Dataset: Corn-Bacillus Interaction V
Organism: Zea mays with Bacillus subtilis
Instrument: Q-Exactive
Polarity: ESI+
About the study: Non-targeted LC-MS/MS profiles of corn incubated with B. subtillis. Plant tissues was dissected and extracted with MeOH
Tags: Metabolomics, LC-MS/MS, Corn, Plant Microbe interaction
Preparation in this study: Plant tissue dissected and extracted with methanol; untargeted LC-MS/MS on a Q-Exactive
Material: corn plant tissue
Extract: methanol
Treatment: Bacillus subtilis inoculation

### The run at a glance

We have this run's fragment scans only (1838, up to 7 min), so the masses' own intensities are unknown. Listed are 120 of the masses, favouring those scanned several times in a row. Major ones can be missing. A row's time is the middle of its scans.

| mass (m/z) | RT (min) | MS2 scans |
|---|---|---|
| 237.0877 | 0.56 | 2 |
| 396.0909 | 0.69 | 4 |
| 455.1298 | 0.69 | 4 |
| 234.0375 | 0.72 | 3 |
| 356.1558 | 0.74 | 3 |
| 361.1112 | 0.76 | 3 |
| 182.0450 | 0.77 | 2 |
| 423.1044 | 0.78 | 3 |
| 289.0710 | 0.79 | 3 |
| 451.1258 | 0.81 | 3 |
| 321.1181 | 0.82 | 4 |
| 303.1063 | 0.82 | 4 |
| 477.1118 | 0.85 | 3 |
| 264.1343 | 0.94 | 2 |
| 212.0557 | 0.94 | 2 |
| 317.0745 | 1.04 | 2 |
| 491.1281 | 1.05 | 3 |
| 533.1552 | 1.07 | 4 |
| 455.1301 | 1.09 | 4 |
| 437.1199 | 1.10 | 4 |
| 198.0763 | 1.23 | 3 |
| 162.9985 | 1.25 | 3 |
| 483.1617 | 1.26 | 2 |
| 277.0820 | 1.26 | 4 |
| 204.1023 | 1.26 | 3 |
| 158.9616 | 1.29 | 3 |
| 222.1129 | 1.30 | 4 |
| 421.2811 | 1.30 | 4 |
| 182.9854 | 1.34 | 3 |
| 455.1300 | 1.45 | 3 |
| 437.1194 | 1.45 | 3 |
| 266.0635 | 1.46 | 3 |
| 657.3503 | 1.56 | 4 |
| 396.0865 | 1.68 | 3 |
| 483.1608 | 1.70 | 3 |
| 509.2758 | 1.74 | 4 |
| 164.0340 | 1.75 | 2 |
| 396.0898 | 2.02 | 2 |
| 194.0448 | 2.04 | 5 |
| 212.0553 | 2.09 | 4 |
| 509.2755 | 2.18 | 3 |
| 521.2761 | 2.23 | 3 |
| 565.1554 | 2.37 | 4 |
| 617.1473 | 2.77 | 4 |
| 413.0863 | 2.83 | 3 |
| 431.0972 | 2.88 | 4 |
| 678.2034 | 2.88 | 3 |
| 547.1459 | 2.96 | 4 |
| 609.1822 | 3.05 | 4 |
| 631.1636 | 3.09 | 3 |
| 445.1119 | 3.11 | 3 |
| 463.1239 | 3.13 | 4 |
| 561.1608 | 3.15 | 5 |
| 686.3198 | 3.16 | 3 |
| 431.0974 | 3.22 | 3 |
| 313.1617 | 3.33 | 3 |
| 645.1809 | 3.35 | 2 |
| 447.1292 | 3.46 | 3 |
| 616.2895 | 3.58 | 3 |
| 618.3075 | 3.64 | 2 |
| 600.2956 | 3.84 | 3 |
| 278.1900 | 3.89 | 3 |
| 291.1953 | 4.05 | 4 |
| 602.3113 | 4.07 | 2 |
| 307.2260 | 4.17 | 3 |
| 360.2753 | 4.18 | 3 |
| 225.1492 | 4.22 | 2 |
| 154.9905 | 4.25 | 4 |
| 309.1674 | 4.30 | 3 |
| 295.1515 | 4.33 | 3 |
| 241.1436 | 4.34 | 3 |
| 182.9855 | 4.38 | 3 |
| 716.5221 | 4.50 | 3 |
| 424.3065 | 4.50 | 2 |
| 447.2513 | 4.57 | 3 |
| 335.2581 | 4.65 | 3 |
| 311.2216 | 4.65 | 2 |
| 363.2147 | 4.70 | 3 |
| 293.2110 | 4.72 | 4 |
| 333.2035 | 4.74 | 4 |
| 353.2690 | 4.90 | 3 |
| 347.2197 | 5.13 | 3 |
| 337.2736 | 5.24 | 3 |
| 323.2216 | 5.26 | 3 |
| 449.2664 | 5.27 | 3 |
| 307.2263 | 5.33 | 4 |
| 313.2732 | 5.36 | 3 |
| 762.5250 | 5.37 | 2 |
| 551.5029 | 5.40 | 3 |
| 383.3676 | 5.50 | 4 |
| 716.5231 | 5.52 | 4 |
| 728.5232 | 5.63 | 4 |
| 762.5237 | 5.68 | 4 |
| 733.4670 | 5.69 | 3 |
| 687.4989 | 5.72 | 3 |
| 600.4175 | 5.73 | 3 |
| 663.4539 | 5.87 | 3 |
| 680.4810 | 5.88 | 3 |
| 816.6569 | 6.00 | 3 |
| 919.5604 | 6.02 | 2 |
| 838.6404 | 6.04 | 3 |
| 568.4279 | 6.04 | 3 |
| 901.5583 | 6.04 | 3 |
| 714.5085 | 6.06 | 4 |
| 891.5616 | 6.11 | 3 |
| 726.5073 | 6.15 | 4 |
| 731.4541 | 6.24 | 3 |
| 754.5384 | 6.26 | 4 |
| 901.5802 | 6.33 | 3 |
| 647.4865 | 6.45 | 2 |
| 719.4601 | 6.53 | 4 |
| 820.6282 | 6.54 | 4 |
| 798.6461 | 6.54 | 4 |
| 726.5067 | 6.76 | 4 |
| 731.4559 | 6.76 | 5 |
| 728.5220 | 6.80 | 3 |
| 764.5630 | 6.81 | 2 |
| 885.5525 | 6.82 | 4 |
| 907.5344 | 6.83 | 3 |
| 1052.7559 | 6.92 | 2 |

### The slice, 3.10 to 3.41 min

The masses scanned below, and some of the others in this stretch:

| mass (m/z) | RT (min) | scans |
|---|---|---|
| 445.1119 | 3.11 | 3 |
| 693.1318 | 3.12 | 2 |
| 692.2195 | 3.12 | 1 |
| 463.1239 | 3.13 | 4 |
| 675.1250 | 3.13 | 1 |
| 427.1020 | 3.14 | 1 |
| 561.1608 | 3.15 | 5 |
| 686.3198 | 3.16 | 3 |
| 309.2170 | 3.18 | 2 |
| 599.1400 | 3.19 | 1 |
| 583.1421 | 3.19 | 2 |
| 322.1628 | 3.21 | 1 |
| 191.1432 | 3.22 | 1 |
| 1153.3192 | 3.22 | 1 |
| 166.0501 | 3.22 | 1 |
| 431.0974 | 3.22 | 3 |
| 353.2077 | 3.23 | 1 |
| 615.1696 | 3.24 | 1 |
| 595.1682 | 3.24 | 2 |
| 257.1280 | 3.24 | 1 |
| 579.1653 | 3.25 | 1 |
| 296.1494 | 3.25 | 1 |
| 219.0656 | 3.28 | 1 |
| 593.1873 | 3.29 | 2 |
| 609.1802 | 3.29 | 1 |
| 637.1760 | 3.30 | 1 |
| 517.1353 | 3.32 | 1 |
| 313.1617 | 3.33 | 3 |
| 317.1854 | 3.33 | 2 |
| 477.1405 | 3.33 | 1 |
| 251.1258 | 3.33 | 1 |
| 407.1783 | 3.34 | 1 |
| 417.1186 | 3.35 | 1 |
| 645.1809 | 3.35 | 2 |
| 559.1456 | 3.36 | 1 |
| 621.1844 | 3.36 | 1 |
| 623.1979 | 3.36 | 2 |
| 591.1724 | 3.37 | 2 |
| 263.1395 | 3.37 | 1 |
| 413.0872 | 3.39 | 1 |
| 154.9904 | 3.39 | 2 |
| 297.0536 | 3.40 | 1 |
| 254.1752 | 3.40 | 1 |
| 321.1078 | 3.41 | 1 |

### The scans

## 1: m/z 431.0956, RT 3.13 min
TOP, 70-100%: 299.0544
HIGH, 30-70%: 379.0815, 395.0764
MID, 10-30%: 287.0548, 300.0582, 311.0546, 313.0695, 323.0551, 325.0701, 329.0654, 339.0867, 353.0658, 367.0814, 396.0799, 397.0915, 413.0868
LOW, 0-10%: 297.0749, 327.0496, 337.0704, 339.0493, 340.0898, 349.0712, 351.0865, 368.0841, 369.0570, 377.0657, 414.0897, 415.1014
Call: Composition C21H19O10+; not identified further. (p = 0.99). Likely class: Flavonoids. Possibly formed in the source.
Fragment ions: 287.0548 C15H11O6+ (loss of C6H8O4); 297.0749 C17H13O5+ (loss of C4H6O5); 299.0544 C16H11O6+ (loss of C5H8O4); 311.0546 C17H11O6+ (loss of C4H8O4); 323.0551 C18H11O6+ (loss of C3H8O4); 325.0701 C18H13O6+ (loss of C3H6O4); 327.0496 C17H11O7+ (loss of C4H8O3); 329.0654 C17H13O7+ (loss of C4H6O3); 337.0704 C19H13O6+ (loss of C2H6O4); 339.0493 C18H11O7+ (loss of C3H8O3); 339.0867 C19H15O6+ (loss of C2H4O4); 349.0712 C20H13O6+; 351.0865 C20H15O6+ (loss of CH4O4); 353.0658 C19H13O7+ (loss of C2H6O3); 367.0814 C20H15O7+ (loss of CH2O2 + H2O); 377.0657 C21H13O7+ (loss of 3 H2O); 395.0764 C21H15O8+ (loss of 2 H2O); 413.0868 C21H17O9+ (loss of H2O)

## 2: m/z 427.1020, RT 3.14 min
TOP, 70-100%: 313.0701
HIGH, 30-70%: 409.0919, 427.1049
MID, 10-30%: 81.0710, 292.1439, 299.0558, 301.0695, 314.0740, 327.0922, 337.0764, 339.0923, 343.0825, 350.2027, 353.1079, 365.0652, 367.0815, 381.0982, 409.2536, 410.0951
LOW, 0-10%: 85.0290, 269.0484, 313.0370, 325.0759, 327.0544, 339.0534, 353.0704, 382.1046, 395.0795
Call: Composition C22H19O9+; not identified further. (p = 0.98). Likely class: Flavonoids.
Fragment ions: 85.0290 C4H5O2+; 299.0558 C16H11O6+ (loss of C6H8O3); 313.0701 C17H13O6+ (loss of C5H6O3); 343.0825 C18H15O7+ (loss of C4H4O2); 365.0652 C20H13O7+ (loss of C2H6O2); 367.0815 C20H15O7+ (loss of C2H4O2); 381.0982 C21H17O7+ (loss of CH2O2); 409.0919 C22H17O8+ (loss of H2O); 427.1049 precursor

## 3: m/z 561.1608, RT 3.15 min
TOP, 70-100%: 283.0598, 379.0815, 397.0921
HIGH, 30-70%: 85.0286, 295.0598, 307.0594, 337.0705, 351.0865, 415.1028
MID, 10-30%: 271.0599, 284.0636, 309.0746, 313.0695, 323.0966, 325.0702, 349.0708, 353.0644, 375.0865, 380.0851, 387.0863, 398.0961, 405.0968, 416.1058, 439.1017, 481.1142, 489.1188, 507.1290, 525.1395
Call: Composition C27H29O13+; not identified further. (p = 1.00). Likely class: Flavonoids.
Fragment ions: 85.0286 C4H5O2+; 271.0599 C15H11O5+; 283.0598 C16H11O5+; 295.0598 C17H11O5+; 307.0594 C18H11O5+; 323.0966 C12H19O10+; 325.0702 C18H13O6+; 337.0705 C19H13O6+; 349.0708 C20H13O6+; 351.0865 C20H15O6+; 353.0644 C19H13O7+; 379.0815 C21H15O7+ (loss of C6H14O6); 397.0921 C21H17O8+ (loss of C6H12O5); 415.1028 C21H19O9+ (loss of C6H10O4); 439.1017 C23H19O9+ (loss of C4H10O4); 481.1142 C25H21O10+; 489.1188 C27H21O9+; 507.1290 C27H23O10+ (loss of 3 H2O); 525.1395 C27H25O11+ (loss of 2 H2O)

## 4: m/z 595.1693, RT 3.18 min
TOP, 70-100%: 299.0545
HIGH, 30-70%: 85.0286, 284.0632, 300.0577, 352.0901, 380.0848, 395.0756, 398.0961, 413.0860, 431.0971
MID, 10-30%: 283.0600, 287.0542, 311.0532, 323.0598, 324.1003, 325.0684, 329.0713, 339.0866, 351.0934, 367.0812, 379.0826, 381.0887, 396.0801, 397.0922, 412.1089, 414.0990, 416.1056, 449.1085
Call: Ranked ion formulas (unconfirmed): C31H28N2NaO9+, score 0.14. Small ions: 85.0286 C4H5O2+.

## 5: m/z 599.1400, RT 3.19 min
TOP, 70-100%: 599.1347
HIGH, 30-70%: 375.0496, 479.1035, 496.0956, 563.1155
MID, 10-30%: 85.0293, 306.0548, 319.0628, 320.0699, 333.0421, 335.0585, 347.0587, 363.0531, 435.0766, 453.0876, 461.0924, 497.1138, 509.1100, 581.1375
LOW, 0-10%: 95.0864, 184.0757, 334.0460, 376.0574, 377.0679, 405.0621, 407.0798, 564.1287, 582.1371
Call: Ion formula probably C27H28NaO14+. A better scan would help confirm this. (p = 0.81).
Fragment ions: 85.0293 C4H5O2+; 95.0864 C7H11+; 319.0628 C10H16NaO10+; 333.0421 C10H14NaO11+; 335.0585 C10H16NaO11+; 347.0587 C11H16NaO11+; 363.0531 C11H16NaO12+; 377.0679 C12H18NaO12+; 407.0798 C13H20NaO13+ (loss of C14H8O); 435.0766 C16H19O14+ (loss of C11H9Na); 461.0924 C18H21O14+ (loss of C9H7Na); 509.1100 C26H21O11+; 599.1347 precursor

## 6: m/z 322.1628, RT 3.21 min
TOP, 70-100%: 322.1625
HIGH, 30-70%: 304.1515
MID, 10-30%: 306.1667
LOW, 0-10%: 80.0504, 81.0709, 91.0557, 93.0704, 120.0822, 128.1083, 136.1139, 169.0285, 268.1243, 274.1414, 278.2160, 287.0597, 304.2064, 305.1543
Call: Ion formula probably C15H25NNaO5+. (p = 0.51).
Fragment ions: 304.1515 C15H23NNaO4+ (loss of H2O); 322.1625 precursor

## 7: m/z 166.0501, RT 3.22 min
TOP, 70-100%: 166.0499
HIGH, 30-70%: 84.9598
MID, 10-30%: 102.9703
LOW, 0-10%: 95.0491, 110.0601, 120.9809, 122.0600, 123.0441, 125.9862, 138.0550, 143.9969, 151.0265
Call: Probably not a sample metabolite as such: calcium adduct ion, CaC2H12N3O3+. (p = 0.59)

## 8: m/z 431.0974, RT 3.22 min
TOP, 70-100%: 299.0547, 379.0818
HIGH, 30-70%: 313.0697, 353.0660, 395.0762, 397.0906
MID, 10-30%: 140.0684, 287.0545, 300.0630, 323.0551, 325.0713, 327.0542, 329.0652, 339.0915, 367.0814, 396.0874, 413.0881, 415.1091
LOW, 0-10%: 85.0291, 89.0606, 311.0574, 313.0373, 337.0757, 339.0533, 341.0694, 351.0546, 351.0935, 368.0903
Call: Composition C21H19O10+; not identified further. (p = 0.99). Likely class: Flavonoids. Possibly formed in the source.
Fragment ions: 89.0606 C4H9O2+; 287.0545 C15H11O6+ (loss of C6H8O4); 299.0547 C16H11O6+ (loss of C5H8O4); 300.0630 C16H12O6+•; 313.0697 C17H13O6+ (loss of C4H6O4); 323.0551 C18H11O6+ (loss of C3H8O4); 325.0713 C18H13O6+ (loss of C3H6O4); 329.0652 C17H13O7+ (loss of C4H6O3); 353.0660 C19H13O7+ (loss of C2H6O3); 367.0814 C20H15O7+ (loss of CH2O2 + H2O); 395.0762 C21H15O8+ (loss of 2 H2O); 413.0881 C21H17O9+ (loss of H2O)

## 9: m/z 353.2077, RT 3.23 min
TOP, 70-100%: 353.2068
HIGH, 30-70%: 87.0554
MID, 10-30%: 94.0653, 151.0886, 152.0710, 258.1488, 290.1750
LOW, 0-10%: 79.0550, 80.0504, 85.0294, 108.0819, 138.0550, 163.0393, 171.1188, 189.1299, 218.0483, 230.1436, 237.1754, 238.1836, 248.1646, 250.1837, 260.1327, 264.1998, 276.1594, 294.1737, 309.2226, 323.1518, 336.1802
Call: Ion formula probably C18H29N2O5+. Another ion of the same compound would help confirm this. (p = 0.60).
Fragment ions: 79.0550 C6H7+; 80.0504 C5H6N+; 85.0294 C4H5O2+; 87.0554 C3H7N2O+; 94.0653 C6H8N+; 138.0550 C7H8NO2+; 152.0710 C8H10NO2+; 163.0393 C9H7O3+ (loss of C9H22N2O2); 248.1646 C15H22NO2+ (loss of C3H7NO3); 258.1488 C16H20NO2+; 276.1594 C16H22NO3+ (loss of C2H7NO2); 290.1750 C17H24NO3+ (loss of CH5NO2); 336.1802 C18H26NO5+ (loss of NH3); 353.2068 precursor

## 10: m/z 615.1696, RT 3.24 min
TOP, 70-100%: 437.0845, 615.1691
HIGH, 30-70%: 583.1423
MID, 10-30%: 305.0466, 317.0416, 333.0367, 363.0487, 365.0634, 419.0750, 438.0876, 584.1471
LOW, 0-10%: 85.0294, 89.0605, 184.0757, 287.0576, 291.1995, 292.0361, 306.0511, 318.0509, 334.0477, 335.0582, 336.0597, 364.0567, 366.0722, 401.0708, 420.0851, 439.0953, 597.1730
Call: C28H32NaO14+; most likely C28H32O14 as [M+Na]+. No structure assigned. (p = 0.95).
Fragment ions: 85.0294 C4H5O2+; 317.0416 C17H10NaO5+; 333.0367 C17H10NaO6+; 335.0582 C10H16NaO11+; 363.0487 C18H12NaO7+; 365.0634 C18H14NaO7+; 419.0750 C21H16NaO8+ (loss of C7H16O6); 437.0845 C21H18NaO9+ (loss of C7H14O5); 583.1423 C27H28NaO13+ (loss of CH4O); 615.1691 precursor

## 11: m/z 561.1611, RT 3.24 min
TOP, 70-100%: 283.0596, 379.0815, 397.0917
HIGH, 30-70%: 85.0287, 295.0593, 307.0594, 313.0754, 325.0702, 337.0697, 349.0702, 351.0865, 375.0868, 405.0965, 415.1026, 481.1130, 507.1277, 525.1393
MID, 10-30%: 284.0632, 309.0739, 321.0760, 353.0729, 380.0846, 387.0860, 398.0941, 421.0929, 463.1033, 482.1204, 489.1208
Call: [M+H]+ of C27H28O13; probably cassiaoccidentalin A, CC1OC(c2c(O)cc3oc(-c4ccc(O)cc4)cc(=O)c3c2O)C(OC2OC(C)C(O)C(O)C2O)C(=O)C1O or a near isomer. (p = 0.72). Likely class: Flavonoids.
Fragment ions: 85.0287 C4H5O2+; 283.0596 C16H11O5+; 295.0593 C17H11O5+; 307.0594 C18H11O5+; 321.0760 C19H13O5+; 325.0702 C18H13O6+; 337.0697 C19H13O6+; 349.0702 C20H13O6+; 351.0865 C20H15O6+; 353.0729 C12H17O12+; 379.0815 C21H15O7+ (loss of C6H14O6); 397.0917 C21H17O8+ (loss of C6H12O5); 415.1026 C21H19O9+ (loss of C6H10O4); 463.1033 C25H19O9+; 481.1130 C25H21O10+; 482.1204 C25H22O10+•; 507.1277 C27H23O10+ (loss of 3 H2O); 525.1393 C27H25O11+ (loss of 2 H2O)

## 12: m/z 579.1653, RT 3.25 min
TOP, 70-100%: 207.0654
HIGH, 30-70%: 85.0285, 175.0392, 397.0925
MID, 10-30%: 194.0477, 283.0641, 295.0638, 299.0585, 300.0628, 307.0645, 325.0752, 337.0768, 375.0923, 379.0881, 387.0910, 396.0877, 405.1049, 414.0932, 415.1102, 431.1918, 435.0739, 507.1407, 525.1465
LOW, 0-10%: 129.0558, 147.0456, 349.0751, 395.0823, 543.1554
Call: Small ions: 85.0285 C4H5O2+.

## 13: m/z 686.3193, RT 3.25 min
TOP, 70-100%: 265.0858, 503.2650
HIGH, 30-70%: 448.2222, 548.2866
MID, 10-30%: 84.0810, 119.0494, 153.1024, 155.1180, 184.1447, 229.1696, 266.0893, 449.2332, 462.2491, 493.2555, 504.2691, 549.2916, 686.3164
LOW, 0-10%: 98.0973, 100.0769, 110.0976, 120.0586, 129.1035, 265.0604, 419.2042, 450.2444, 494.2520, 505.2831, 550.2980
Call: Small ions: 155.1180 C8H15N2O+, 153.1024 C8H13N2O+, 84.0810 C5H10N+.

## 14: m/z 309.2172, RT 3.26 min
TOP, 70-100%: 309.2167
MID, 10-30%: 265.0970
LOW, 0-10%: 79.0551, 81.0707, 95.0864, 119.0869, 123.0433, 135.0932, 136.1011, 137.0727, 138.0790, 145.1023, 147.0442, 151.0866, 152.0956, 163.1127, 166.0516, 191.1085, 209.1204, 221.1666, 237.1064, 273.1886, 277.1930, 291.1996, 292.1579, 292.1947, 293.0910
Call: Ion formula probably C17H29N2O3+. A better scan would help confirm this.

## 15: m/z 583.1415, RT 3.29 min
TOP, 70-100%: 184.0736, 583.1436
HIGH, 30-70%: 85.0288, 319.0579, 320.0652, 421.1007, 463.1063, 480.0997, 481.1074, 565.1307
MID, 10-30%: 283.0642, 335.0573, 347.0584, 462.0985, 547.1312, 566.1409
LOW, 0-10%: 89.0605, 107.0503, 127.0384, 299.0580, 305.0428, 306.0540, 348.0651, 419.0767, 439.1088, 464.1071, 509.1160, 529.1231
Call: Elutes with scan 11, and the two masses fit one molecule, C27H28O13, as [M+H]+ there and [M+Na]+ here. From this scan alone: Level 4: C22H23F3N8O6P+.
Fragment ions: 85.0288 C4H5O2+; 107.0503 C4H8FO2+; 127.0384 C6H7O3+; 565.1307 C22H21F3N8O5P+ (loss of H2O); 566.1409 C22H22F3N8O5P+•; 583.1436 precursor

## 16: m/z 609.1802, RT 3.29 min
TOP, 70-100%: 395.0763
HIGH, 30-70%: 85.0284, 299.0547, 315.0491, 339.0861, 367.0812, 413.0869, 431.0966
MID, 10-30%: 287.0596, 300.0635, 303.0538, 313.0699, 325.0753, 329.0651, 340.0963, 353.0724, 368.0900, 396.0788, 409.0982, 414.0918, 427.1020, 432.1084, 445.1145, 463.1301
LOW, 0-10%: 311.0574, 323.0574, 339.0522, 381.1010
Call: Composition C28H33O15+; not identified further. (p = 0.99). Likely class: Flavonoids.
Fragment ions: 85.0284 C4H5O2+; 299.0547 C16H11O6+; 300.0635 C16H12O6+•; 313.0699 C17H13O6+; 315.0491 C16H11O7+; 329.0651 C17H13O7+; 339.0861 C19H15O6+; 353.0724 C12H17O12+; 367.0812 C20H15O7+; 368.0900 C20H16O7+•; 409.0982 C15H21O13+; 413.0869 C21H17O9+ (loss of C7H16O6); 427.1020 C22H19O9+ (loss of C6H14O6); 431.0966 C21H19O10+ (loss of C7H14O5); 445.1145 C22H21O10+ (loss of C6H12O5)

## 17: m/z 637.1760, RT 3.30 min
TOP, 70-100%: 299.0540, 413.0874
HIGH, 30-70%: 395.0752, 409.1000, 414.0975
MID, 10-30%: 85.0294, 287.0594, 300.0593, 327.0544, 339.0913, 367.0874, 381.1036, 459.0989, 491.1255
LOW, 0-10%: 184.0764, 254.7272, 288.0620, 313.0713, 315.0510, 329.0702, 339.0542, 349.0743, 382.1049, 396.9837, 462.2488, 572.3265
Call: Ion formula probably C29H33O16+. A better scan would help confirm this. (p = 0.78).
Fragment ions: 85.0294 C4H5O2+; 313.0713 C17H13O6+; 315.0510 C16H11O7+; 339.0913 C12H19O11+; 367.0874 C13H19O12+; 381.1036 C14H21O12+; 395.0752 C21H15O8+; 413.0874 C21H17O9+; 459.0989 C15H23O16+ (loss of C14H10)

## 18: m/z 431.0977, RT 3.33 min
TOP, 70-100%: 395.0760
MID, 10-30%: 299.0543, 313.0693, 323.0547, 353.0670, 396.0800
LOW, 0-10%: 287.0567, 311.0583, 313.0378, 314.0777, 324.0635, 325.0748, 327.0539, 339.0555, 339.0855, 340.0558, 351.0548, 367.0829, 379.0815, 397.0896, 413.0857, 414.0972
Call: Ion formula probably C21H19O10+. (p = 0.81).
Fragment ions: 299.0543 C16H11O6+ (loss of C5H8O4); 323.0547 C18H11O6+ (loss of C3H8O4); 353.0670 C19H13O7+ (loss of C2H6O3); 395.0760 C21H15O8+ (loss of 2 H2O); 413.0857 C21H17O9+ (loss of H2O)

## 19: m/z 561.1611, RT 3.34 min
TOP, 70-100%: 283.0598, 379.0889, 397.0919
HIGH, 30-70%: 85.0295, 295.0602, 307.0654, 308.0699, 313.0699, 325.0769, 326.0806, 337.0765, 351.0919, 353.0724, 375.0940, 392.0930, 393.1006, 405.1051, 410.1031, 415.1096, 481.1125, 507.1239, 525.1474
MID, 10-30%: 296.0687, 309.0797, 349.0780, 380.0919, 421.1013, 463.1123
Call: Tentatively cassiaoccidentalin A, CC1OC(c2c(O)cc3oc(-c4ccc(O)cc4)cc(=O)c3c2O)C(OC2OC(C)C(O)C(O)C2O)C(=O)C1O or a related isomer (C27H28O13, [M+H]+).

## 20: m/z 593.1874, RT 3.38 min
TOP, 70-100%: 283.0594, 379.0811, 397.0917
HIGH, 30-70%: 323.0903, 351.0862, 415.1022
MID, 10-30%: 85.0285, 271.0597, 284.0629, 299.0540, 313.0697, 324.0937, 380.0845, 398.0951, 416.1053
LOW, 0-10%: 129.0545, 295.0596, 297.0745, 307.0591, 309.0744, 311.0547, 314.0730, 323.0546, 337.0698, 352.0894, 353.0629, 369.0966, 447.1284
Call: Appears at about the same time as scan 10, and the two masses fit one molecule, C28H32O14, as [M+Na]+ there and [M+H]+ here. The ion is then C28H33O14+.
Fragment ions: 85.0285 C4H5O2+; 129.0545 C6H9O3+; 271.0597 C15H11O5+; 283.0594 C16H11O5+; 295.0596 C17H11O5+; 299.0540 C16H11O6+; 307.0591 C18H11O5+; 311.0547 C17H11O6+; 313.0697 C17H13O6+; 323.0546 C18H11O6+; 337.0698 C19H13O6+; 351.0862 C20H15O6+; 369.0966 C20H17O7+; 397.0917 C21H17O8+ (loss of C7H16O6); 415.1022 C21H19O9+ (loss of C7H14O5); 447.1284 C22H23O10+ (loss of C6H10O4)

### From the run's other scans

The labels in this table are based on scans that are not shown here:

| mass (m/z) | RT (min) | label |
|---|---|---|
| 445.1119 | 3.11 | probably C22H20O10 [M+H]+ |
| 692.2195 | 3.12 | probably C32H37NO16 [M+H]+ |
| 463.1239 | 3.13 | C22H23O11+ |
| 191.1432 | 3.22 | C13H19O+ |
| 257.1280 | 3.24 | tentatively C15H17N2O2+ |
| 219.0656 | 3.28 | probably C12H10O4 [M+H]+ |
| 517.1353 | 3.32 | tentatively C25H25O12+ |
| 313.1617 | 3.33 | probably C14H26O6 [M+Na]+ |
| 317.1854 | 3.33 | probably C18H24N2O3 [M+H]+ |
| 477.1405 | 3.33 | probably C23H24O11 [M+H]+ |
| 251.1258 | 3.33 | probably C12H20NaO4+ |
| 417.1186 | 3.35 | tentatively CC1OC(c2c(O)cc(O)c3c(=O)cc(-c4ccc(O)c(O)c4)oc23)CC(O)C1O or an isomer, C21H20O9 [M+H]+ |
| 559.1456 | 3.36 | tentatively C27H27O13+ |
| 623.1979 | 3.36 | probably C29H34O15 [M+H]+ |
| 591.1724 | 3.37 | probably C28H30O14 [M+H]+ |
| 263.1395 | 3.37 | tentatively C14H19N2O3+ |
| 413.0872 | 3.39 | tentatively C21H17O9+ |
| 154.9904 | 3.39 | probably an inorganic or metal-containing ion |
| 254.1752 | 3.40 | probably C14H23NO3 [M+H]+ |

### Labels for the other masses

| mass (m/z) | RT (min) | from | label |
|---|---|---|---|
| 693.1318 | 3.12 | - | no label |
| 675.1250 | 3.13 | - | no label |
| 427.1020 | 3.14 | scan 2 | C22H19O9+ |
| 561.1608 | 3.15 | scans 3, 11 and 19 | likely cassiaoccidentalin A or an isomer, C27H28O13 [M+H]+ |
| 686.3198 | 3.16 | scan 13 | no label |
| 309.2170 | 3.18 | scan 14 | tentatively C17H29N2O3+ |
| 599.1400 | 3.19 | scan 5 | tentatively C27H28NaO14+ |
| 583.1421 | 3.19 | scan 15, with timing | C22H23F3N8O6P+, though it may just be [M+Na]+ of the molecule that gives 561.1608 (likely cassiaoccidentalin A or an isomer) |
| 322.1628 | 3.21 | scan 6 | tentatively C15H25NNaO5+ |
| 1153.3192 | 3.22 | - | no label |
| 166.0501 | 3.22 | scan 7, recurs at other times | probably a calcium adduct ion (perhaps background, or a peak's tail) |
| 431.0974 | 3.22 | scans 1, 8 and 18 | C21H19O10+ |
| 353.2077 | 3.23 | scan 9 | tentatively C18H29N2O5+ |
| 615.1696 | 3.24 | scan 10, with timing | probably [M+Na]+ of the molecule that gives 593.1873 (C28H32O14) |
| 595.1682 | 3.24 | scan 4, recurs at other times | no label (perhaps background, or a peak's tail) |
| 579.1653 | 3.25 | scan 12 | no label |
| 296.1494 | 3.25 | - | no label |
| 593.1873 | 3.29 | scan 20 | probably C28H32O14 [M+H]+ |
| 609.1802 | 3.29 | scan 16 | C28H33O15+ |
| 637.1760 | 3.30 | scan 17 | tentatively C29H33O16+ |
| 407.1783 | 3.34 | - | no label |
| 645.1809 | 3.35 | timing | probably [M+Na]+ of the molecule that gives 623.1979 (C29H34O15) |
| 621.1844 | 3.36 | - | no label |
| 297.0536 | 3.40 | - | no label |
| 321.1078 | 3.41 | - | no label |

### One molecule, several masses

- At 3.29 min, 2 masses probably come from one molecule, C28H32O14: 593.1873 [M+H]+ and 615.1696 [M+Na]+.
- At 3.36 min, 2 masses probably come from one molecule, C29H34O15: 623.1979 [M+H]+ and 645.1809 [M+Na]+.